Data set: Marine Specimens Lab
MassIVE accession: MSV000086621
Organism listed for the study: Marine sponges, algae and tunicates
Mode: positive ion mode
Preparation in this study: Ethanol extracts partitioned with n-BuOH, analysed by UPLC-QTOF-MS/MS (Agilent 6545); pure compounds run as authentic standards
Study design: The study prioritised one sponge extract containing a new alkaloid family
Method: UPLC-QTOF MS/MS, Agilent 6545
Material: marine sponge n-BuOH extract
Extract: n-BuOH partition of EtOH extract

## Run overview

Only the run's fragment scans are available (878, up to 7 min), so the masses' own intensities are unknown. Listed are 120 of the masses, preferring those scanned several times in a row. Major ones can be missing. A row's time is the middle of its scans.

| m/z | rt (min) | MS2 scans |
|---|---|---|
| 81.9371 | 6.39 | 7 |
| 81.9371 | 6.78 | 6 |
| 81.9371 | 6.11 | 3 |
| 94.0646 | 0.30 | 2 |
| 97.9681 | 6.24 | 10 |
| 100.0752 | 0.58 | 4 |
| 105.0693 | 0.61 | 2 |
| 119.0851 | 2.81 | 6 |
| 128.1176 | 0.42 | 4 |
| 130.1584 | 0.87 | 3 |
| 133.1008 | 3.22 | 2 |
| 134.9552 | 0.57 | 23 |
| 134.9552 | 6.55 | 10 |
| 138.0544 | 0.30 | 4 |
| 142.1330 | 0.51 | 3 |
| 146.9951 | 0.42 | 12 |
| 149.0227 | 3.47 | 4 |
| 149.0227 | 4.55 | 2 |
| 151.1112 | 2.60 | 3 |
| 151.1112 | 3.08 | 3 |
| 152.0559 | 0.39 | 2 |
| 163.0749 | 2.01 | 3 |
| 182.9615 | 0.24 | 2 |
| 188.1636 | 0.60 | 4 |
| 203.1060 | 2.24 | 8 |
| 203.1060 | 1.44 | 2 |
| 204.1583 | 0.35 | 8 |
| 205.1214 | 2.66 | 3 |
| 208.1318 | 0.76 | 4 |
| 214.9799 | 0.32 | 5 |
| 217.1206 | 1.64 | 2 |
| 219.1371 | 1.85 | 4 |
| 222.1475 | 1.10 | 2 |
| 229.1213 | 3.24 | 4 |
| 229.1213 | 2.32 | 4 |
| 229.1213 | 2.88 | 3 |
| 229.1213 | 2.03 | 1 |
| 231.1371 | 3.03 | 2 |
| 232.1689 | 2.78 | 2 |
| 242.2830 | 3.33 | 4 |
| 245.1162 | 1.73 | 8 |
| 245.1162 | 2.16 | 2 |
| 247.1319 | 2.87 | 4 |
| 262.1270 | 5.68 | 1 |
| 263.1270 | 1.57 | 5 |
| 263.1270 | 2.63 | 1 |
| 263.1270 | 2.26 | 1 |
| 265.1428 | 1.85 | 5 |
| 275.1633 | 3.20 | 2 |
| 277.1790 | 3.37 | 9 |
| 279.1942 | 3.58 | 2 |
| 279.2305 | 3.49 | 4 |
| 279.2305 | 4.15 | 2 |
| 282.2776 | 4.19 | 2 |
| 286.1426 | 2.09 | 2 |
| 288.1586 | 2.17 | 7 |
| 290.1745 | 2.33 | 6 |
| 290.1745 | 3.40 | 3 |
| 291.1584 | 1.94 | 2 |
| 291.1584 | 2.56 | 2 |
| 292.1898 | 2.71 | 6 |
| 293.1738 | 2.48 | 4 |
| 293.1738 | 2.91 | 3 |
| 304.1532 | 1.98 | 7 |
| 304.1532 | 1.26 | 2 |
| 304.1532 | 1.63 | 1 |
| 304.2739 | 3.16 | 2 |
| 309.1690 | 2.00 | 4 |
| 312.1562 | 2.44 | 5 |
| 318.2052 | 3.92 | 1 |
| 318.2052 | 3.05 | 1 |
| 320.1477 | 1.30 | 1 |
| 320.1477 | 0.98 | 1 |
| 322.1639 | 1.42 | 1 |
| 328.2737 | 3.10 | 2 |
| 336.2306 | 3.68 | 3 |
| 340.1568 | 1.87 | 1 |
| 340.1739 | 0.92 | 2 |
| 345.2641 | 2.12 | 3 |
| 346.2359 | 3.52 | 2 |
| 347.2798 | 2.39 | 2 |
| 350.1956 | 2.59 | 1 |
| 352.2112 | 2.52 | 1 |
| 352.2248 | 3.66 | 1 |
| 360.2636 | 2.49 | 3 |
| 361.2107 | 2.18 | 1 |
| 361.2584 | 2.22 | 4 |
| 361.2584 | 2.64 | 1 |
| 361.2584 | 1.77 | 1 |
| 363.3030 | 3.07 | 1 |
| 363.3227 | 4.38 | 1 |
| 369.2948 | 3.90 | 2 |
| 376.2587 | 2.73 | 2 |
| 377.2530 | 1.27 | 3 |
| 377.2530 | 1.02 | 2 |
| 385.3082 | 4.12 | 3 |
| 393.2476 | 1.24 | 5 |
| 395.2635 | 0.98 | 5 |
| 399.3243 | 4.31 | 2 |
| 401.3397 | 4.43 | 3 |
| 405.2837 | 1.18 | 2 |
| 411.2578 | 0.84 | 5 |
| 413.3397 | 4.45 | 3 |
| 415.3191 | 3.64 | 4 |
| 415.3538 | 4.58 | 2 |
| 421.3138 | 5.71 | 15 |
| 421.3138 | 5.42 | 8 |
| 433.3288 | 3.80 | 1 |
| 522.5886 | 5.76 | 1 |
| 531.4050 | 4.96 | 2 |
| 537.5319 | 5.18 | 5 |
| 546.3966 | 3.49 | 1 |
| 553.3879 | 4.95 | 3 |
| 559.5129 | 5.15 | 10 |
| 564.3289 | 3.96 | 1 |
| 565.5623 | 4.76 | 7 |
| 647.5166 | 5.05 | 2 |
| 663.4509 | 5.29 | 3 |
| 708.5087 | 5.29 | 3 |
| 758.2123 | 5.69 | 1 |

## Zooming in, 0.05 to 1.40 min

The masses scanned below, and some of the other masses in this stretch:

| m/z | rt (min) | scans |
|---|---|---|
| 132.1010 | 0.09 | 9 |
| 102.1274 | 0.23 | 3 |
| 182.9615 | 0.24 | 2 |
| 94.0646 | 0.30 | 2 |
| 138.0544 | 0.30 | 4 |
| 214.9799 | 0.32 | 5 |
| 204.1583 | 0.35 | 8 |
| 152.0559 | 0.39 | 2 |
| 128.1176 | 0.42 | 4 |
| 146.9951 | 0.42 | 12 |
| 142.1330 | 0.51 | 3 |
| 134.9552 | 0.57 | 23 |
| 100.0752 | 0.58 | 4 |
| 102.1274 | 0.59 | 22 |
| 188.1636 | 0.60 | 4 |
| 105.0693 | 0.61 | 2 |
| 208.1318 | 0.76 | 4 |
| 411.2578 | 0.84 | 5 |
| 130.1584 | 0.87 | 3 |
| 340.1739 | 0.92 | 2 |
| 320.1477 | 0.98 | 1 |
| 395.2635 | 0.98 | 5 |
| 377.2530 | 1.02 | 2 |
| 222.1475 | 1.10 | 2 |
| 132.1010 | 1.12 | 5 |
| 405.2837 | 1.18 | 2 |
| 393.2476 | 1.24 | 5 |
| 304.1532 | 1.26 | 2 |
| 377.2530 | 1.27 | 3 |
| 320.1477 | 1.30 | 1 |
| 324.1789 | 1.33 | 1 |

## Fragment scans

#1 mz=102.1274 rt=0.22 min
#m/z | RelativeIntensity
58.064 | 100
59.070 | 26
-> Likely formula C6H15N ([M+H]+, ion C6H16N+). A better scan would help confirm this. Estimated probability 0.88.
Fragment ions:
58.064 C3H8N+ (C3H8 lost)
Structure candidates for C6H15N [M+H]+, most likely first:
Triethylamine, CCN(CC)CC (27%)
1,3-Dimethylbutylamine, CC(C)CC(C)N (15%)
Dipropylamine, CCCNCCC (8%)
not listed (50%)

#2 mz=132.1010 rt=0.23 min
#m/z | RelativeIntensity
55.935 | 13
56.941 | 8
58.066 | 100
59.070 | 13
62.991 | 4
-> Likely formula C6H13NO2 ([M+H]+, ion C6H14NO2+). Estimated probability 0.71. Likely class: Carboxylic acids and derivatives.
Fragment ions:
58.066 C3H8N+ (C3H6O2 lost)

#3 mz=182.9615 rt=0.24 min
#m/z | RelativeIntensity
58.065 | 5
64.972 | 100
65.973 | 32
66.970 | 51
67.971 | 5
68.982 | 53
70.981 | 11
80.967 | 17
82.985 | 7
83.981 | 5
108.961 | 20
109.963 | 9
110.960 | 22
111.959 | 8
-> Reads as inorganic or metal-containing ion. Estimated probability 0.80.

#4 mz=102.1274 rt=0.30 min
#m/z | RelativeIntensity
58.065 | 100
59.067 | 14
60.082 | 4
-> Likely formula C6H15N ([M+H]+, ion C6H16N+). Estimated probability 0.95. Likely class: Organonitrogen compounds.
Fragment ions:
58.065 C3H8N+ (C3H8 lost)
60.082 C3H10N+ (C3H6 lost)
Structure candidates for C6H15N [M+H]+, most likely first:
1,3-Dimethylbutylamine, CC(C)CC(C)N (25%)
4-methylpentan-1-amine, CC(C)CCCN (16%)
Dipropylamine, CCCNCCC (15%)
hexylamine, CCCCCCN (10%)
N,N-dimethylbutylamine, CCCCN(C)C (10%)
not listed (24%)

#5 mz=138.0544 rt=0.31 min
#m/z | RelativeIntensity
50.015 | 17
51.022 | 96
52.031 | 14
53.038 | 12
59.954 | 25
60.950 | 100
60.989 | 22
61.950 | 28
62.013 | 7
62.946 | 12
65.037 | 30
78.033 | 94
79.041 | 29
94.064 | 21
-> Composition C7H8NO2+; not identified further. Estimated probability 1.00.
Fragment ions:
51.022 C4H3+ (C3H5NO2 lost)
53.038 C4H5+ (C3H3NO2 lost)
78.033 C5H4N+ (C2H4O2 lost)
94.064 C6H8N+ (CO2 lost)

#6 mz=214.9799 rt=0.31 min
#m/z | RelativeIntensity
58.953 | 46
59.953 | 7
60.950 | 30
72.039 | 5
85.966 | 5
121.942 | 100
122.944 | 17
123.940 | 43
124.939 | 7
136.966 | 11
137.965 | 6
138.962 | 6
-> Reads as inorganic or metal-containing ion. Estimated probability 0.80.

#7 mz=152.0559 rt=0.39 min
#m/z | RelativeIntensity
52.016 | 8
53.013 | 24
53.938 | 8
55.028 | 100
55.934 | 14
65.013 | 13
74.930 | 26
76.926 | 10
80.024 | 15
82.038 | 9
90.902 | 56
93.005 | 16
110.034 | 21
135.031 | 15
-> Composition C5H6N5O+; not identified further. A better scan would help confirm this. Estimated probability 0.98.
Fragment ions:
53.013 C2HN2+ (C3H5N3O lost)
55.028 C2H3N2+ (C3H3N3O lost)
65.013 C3HN2+ (C2H5N3O lost)
80.024 C3H2N3+ (C2H4N2O lost)
110.034 C4H4N3O+ (CH2N2 lost)
135.031 C5H3N4O+ (NH3 lost)

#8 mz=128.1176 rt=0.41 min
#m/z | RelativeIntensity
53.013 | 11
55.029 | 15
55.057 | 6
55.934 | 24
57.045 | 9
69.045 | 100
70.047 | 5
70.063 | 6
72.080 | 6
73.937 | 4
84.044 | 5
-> Composition C6H14N3+; not identified further. Estimated probability 0.98.
Fragment ions:
53.013 C2HN2+
55.029 C2H3N2+ (C4H11N lost)
57.045 C2H5N2+ (C4H9N lost)
69.045 C3H5N2+ (C3H9N lost)
72.080 C4H10N+ (C2H4N2 lost)

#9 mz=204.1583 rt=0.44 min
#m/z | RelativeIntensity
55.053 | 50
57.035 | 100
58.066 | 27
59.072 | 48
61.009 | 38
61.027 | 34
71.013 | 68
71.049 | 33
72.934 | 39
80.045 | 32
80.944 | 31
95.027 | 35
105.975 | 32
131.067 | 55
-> Best ion formula, uncertain: C10H22NO3+. Much of the strong signal is not assigned to this ion.

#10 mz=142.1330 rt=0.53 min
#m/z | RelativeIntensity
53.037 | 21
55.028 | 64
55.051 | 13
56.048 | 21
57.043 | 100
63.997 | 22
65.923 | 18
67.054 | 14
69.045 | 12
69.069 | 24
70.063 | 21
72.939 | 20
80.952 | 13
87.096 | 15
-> Best ion formula, uncertain: C7H16N3+. Estimated probability 0.68.
Fragment ions:
55.028 C2H3N2+ (C5H13N lost)
56.048 C3H6N+ (C4H10N2 lost)
57.043 C2H5N2+ (C5H11N lost)
67.054 C5H7+ (C2H9N3 lost)
69.045 C3H5N2+ (C4H11N lost)
69.069 C5H9+ (C2H7N3 lost)

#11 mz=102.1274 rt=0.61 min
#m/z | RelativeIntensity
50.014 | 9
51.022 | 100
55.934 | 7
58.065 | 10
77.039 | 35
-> Likely formula C6H15N ([M+H]+, ion C6H16N+).

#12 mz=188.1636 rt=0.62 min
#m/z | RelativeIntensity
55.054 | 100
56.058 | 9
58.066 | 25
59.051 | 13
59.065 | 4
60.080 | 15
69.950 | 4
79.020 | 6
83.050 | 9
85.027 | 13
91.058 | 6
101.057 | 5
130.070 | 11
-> Likely formula C10H21NO2 ([M+H]+, ion C10H22NO2+). A better scan would help confirm this. Estimated probability 0.87.
Fragment ions:
55.054 C4H7+ (C6H15NO2 lost)
58.066 C3H8N+ (C7H14O2 lost)
60.080 C3H10N+ (C7H12O2 lost)
83.050 C5H7O+

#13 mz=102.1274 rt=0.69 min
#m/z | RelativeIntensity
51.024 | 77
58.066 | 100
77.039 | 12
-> Likely formula C6H15N ([M+H]+, ion C6H16N+). Estimated probability 0.92. Likely class: Organonitrogen compounds.
Fragment ions:
58.066 C3H8N+ (C3H8 lost)
Structure candidates, most likely first:
Triethylamine, CCN(CC)CC as [M+H]+ (40%)
trimethyl(propyl)azanium, CCC[N+](C)(C)C as [M]+ (22%)
N,N-dimethylbutylamine, CCCCN(C)C as [M+H]+ (5%)
diethyl(dimethyl)azanium, CC[N+](C)(C)CC as [M]+ (4%)
not listed (29%)

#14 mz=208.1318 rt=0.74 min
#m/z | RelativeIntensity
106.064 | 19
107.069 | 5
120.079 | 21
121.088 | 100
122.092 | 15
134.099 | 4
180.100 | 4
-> Composition C12H18NO2+; not identified further. Estimated probability 1.00.
Fragment ions:
106.064 C7H8N+ (C5H10O2 lost)
180.100 C10H14NO2+ (C2H4 lost)

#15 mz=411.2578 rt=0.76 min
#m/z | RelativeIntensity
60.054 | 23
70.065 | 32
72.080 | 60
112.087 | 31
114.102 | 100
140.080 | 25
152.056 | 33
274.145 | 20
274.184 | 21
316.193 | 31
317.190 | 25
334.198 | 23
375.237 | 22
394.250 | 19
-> Neutral losses: 2 H2O to 375.237. Fragments with one fitting formula: 72.080 C4H10N+, 70.065 C4H8N+. Commonly read as 70.065 (proline immonium), though other structures fit. Formula: undetermined. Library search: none.

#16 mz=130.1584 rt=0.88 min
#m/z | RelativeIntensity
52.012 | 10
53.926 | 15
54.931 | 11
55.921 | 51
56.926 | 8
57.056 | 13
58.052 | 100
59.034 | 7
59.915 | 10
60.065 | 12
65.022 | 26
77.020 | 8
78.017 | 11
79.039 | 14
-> Best ion formula, uncertain: C8H20N+. A better scan would help confirm this. Much of the strong signal is not assigned to this ion.

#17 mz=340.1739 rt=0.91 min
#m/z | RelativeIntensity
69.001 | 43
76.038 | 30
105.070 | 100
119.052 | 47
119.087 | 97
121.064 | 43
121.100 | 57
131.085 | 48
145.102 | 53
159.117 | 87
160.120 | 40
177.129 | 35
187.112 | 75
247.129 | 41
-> Best ion formula, uncertain: C17H26NO6+. A better scan would help confirm this. Estimated probability 0.80.
Fragment ions:
76.038 C2H6NO2+
105.070 C8H9+
121.064 C8H9O+
121.100 C9H13+
131.085 C10H11+
145.102 C11H13+ (C6H13NO6 lost)
159.117 C12H15+ (C5H11NO6 lost)
187.112 C13H15O+ (C4H11NO5 lost)

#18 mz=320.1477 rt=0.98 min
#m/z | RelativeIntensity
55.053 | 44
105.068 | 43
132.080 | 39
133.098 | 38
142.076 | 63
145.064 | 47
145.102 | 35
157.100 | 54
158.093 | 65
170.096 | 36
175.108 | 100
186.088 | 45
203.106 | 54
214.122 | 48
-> Fragments with one fitting formula: 145.102 C11H13+, 55.053 C4H7+. Formula: undetermined. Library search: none.

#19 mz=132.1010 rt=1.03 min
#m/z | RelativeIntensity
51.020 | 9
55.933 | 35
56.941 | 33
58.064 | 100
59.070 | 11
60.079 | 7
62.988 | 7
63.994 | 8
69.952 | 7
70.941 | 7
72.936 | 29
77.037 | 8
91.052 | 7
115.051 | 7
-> Likely formula C6H13NO2 ([M+H]+, ion C6H14NO2+). Much of the strong signal is not assigned to this ion.

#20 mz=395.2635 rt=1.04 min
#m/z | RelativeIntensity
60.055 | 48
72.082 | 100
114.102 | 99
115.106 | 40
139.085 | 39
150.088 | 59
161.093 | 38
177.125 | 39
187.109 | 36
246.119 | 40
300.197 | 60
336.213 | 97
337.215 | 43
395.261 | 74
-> Fragments with one fitting formula: 72.082 C4H10N+. Formula candidates: C20H35N4O4+, score 0.14. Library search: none.

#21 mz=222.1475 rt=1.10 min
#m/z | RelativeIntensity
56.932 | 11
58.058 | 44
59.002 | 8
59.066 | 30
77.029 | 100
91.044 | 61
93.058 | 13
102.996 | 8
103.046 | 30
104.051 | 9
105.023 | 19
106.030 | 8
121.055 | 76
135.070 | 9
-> Best ion formula, uncertain: C13H20NO2+. Much of the strong signal is not assigned to this ion.

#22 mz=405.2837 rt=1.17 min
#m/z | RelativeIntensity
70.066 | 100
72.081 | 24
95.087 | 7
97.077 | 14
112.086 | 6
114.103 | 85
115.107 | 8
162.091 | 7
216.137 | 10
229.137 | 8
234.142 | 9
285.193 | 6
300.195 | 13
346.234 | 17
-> Fragments with one fitting formula: 72.081 C4H10N+, 70.066 C4H8N+. Commonly read as 70.066 (proline immonium), though other structures fit. Formula: undetermined. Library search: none.

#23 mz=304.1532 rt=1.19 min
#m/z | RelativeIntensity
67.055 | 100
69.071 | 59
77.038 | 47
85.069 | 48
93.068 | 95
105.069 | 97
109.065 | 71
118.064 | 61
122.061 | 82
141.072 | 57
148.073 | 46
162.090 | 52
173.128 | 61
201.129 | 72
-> Best ion formula, uncertain: C17H22NO4+. Estimated probability 0.79.
Fragment ions:
67.055 C5H7+
69.071 C5H9+
77.038 C6H5+
105.069 C8H9+ (C9H13NO4 lost)
109.065 C7H9O+ (C10H13NO3 lost)
118.064 C8H8N+ (C9H14O4 lost)
122.061 C7H8NO+ (C10H14O3 lost)
162.090 C10H12NO+ (C7H10O3 lost)
201.129 C14H17O+ (C3H5NO3 lost)

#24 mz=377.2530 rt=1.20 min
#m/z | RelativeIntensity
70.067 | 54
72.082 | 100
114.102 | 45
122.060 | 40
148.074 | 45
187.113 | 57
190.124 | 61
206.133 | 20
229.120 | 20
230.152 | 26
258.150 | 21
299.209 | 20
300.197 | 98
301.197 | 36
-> Neutral losses: C6H6 to 299.209. Fragments with one fitting formula: 72.082 C4H10N+. Formula candidates: C20H33N4O3+, score 0.09. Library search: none.

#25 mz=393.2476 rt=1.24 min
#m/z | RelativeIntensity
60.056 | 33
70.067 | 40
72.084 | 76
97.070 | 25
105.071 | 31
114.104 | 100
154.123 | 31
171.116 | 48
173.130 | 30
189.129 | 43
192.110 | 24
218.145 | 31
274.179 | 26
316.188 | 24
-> Fragments with one fitting formula: 70.067 C4H8N+. Commonly read as 70.067 (proline immonium), though other structures fit. Formula: undetermined. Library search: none.

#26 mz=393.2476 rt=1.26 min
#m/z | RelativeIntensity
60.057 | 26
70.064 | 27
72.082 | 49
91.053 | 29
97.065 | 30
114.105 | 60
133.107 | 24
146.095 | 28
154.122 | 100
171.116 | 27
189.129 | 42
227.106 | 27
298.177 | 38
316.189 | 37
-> Fragments with one fitting formula: 72.082 C4H10N+, 70.064 C4H8N+. Commonly read as 70.064 (proline immonium), though other structures fit. Formula candidates: C20H33N4O4+, score 0.32. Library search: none.

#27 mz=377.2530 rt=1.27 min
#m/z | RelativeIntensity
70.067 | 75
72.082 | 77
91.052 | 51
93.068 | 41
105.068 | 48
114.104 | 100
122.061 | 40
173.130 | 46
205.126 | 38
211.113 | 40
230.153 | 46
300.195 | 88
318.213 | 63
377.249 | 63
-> Formula: undetermined. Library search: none.

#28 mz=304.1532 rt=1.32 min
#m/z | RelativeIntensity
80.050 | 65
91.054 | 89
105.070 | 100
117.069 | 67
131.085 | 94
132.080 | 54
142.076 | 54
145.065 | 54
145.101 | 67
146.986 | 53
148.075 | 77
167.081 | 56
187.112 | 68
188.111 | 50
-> Likely formula C17H21NO4 ([M+H]+, ion C17H22NO4+). Estimated probability 0.79.
Fragment ions:
80.050 C5H6N+
91.054 C7H7+
105.070 C8H9+ (C9H13NO4 lost)
117.069 C9H9+ (C8H13NO4 lost)
131.085 C10H11+ (C7H11NO4 lost)
132.080 C9H10N+ (C8H12O4 lost)
145.065 C10H9O+ (C7H13NO3 lost)
145.101 C11H13+ (C6H9NO4 lost)
148.075 C9H10NO+ (C8H12O3 lost)
187.112 C13H15O+ (C4H7NO3 lost)

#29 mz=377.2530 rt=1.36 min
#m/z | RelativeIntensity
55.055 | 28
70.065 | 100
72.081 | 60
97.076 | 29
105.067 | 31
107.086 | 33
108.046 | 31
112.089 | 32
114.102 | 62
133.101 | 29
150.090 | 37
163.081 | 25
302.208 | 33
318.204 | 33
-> Fragments with one fitting formula: 133.101 C10H13+, 107.086 C8H11+, 72.081 C4H10N+, 70.065 C4H8N+, 55.055 C4H7+. Commonly read as 70.065 (proline immonium), though other structures fit. Formula candidates: C20H33N4O3+, score 0.13. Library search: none.

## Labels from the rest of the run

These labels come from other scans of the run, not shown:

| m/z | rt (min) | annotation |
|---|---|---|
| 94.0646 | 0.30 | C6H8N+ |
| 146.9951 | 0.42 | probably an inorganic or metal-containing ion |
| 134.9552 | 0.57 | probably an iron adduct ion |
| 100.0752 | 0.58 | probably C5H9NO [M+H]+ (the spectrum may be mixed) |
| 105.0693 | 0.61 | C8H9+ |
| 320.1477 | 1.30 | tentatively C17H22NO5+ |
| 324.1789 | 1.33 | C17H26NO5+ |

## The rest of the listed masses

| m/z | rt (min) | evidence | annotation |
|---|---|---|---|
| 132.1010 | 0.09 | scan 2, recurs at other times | probably C6H13NO2 [M+H]+ (perhaps background, or a peak's tail) |
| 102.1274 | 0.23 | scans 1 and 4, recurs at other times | probably C6H15N [M+H]+ (perhaps background, or a peak's tail) |
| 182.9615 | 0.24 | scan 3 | probably an inorganic or metal-containing ion |
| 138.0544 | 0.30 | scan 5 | C7H8NO2+ |
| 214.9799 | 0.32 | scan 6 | probably an inorganic or metal-containing ion |
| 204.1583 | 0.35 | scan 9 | tentatively C10H22NO3+ (the spectrum may be mixed) |
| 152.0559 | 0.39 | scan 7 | probably C5H6N5O+ |
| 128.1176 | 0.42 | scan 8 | C6H14N3+ |
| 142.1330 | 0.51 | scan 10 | tentatively C7H16N3+ |
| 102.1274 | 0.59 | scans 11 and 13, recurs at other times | probably C6H15N [M+H]+ (perhaps background, or a peak's tail) |
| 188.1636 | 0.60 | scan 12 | probably C10H21NO2 [M+H]+ |
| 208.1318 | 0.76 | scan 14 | C12H18NO2+ |
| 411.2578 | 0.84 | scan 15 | unknown |
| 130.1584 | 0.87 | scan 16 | tentatively C8H20N+ (the spectrum may be mixed) |
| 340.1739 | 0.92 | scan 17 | tentatively C17H26NO6+ |
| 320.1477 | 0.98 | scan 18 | unknown |
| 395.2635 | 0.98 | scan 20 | unknown |
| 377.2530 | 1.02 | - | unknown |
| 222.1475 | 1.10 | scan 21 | tentatively C13H20NO2+ (the spectrum may be mixed) |
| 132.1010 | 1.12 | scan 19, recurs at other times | probably C6H13NO2 [M+H]+ (the spectrum may be mixed) (perhaps background, or a peak's tail) |
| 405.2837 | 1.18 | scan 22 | unknown |
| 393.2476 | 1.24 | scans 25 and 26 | unknown |
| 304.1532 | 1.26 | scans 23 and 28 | probably C17H21NO4 [M+H]+ |
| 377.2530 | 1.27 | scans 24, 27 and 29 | unknown |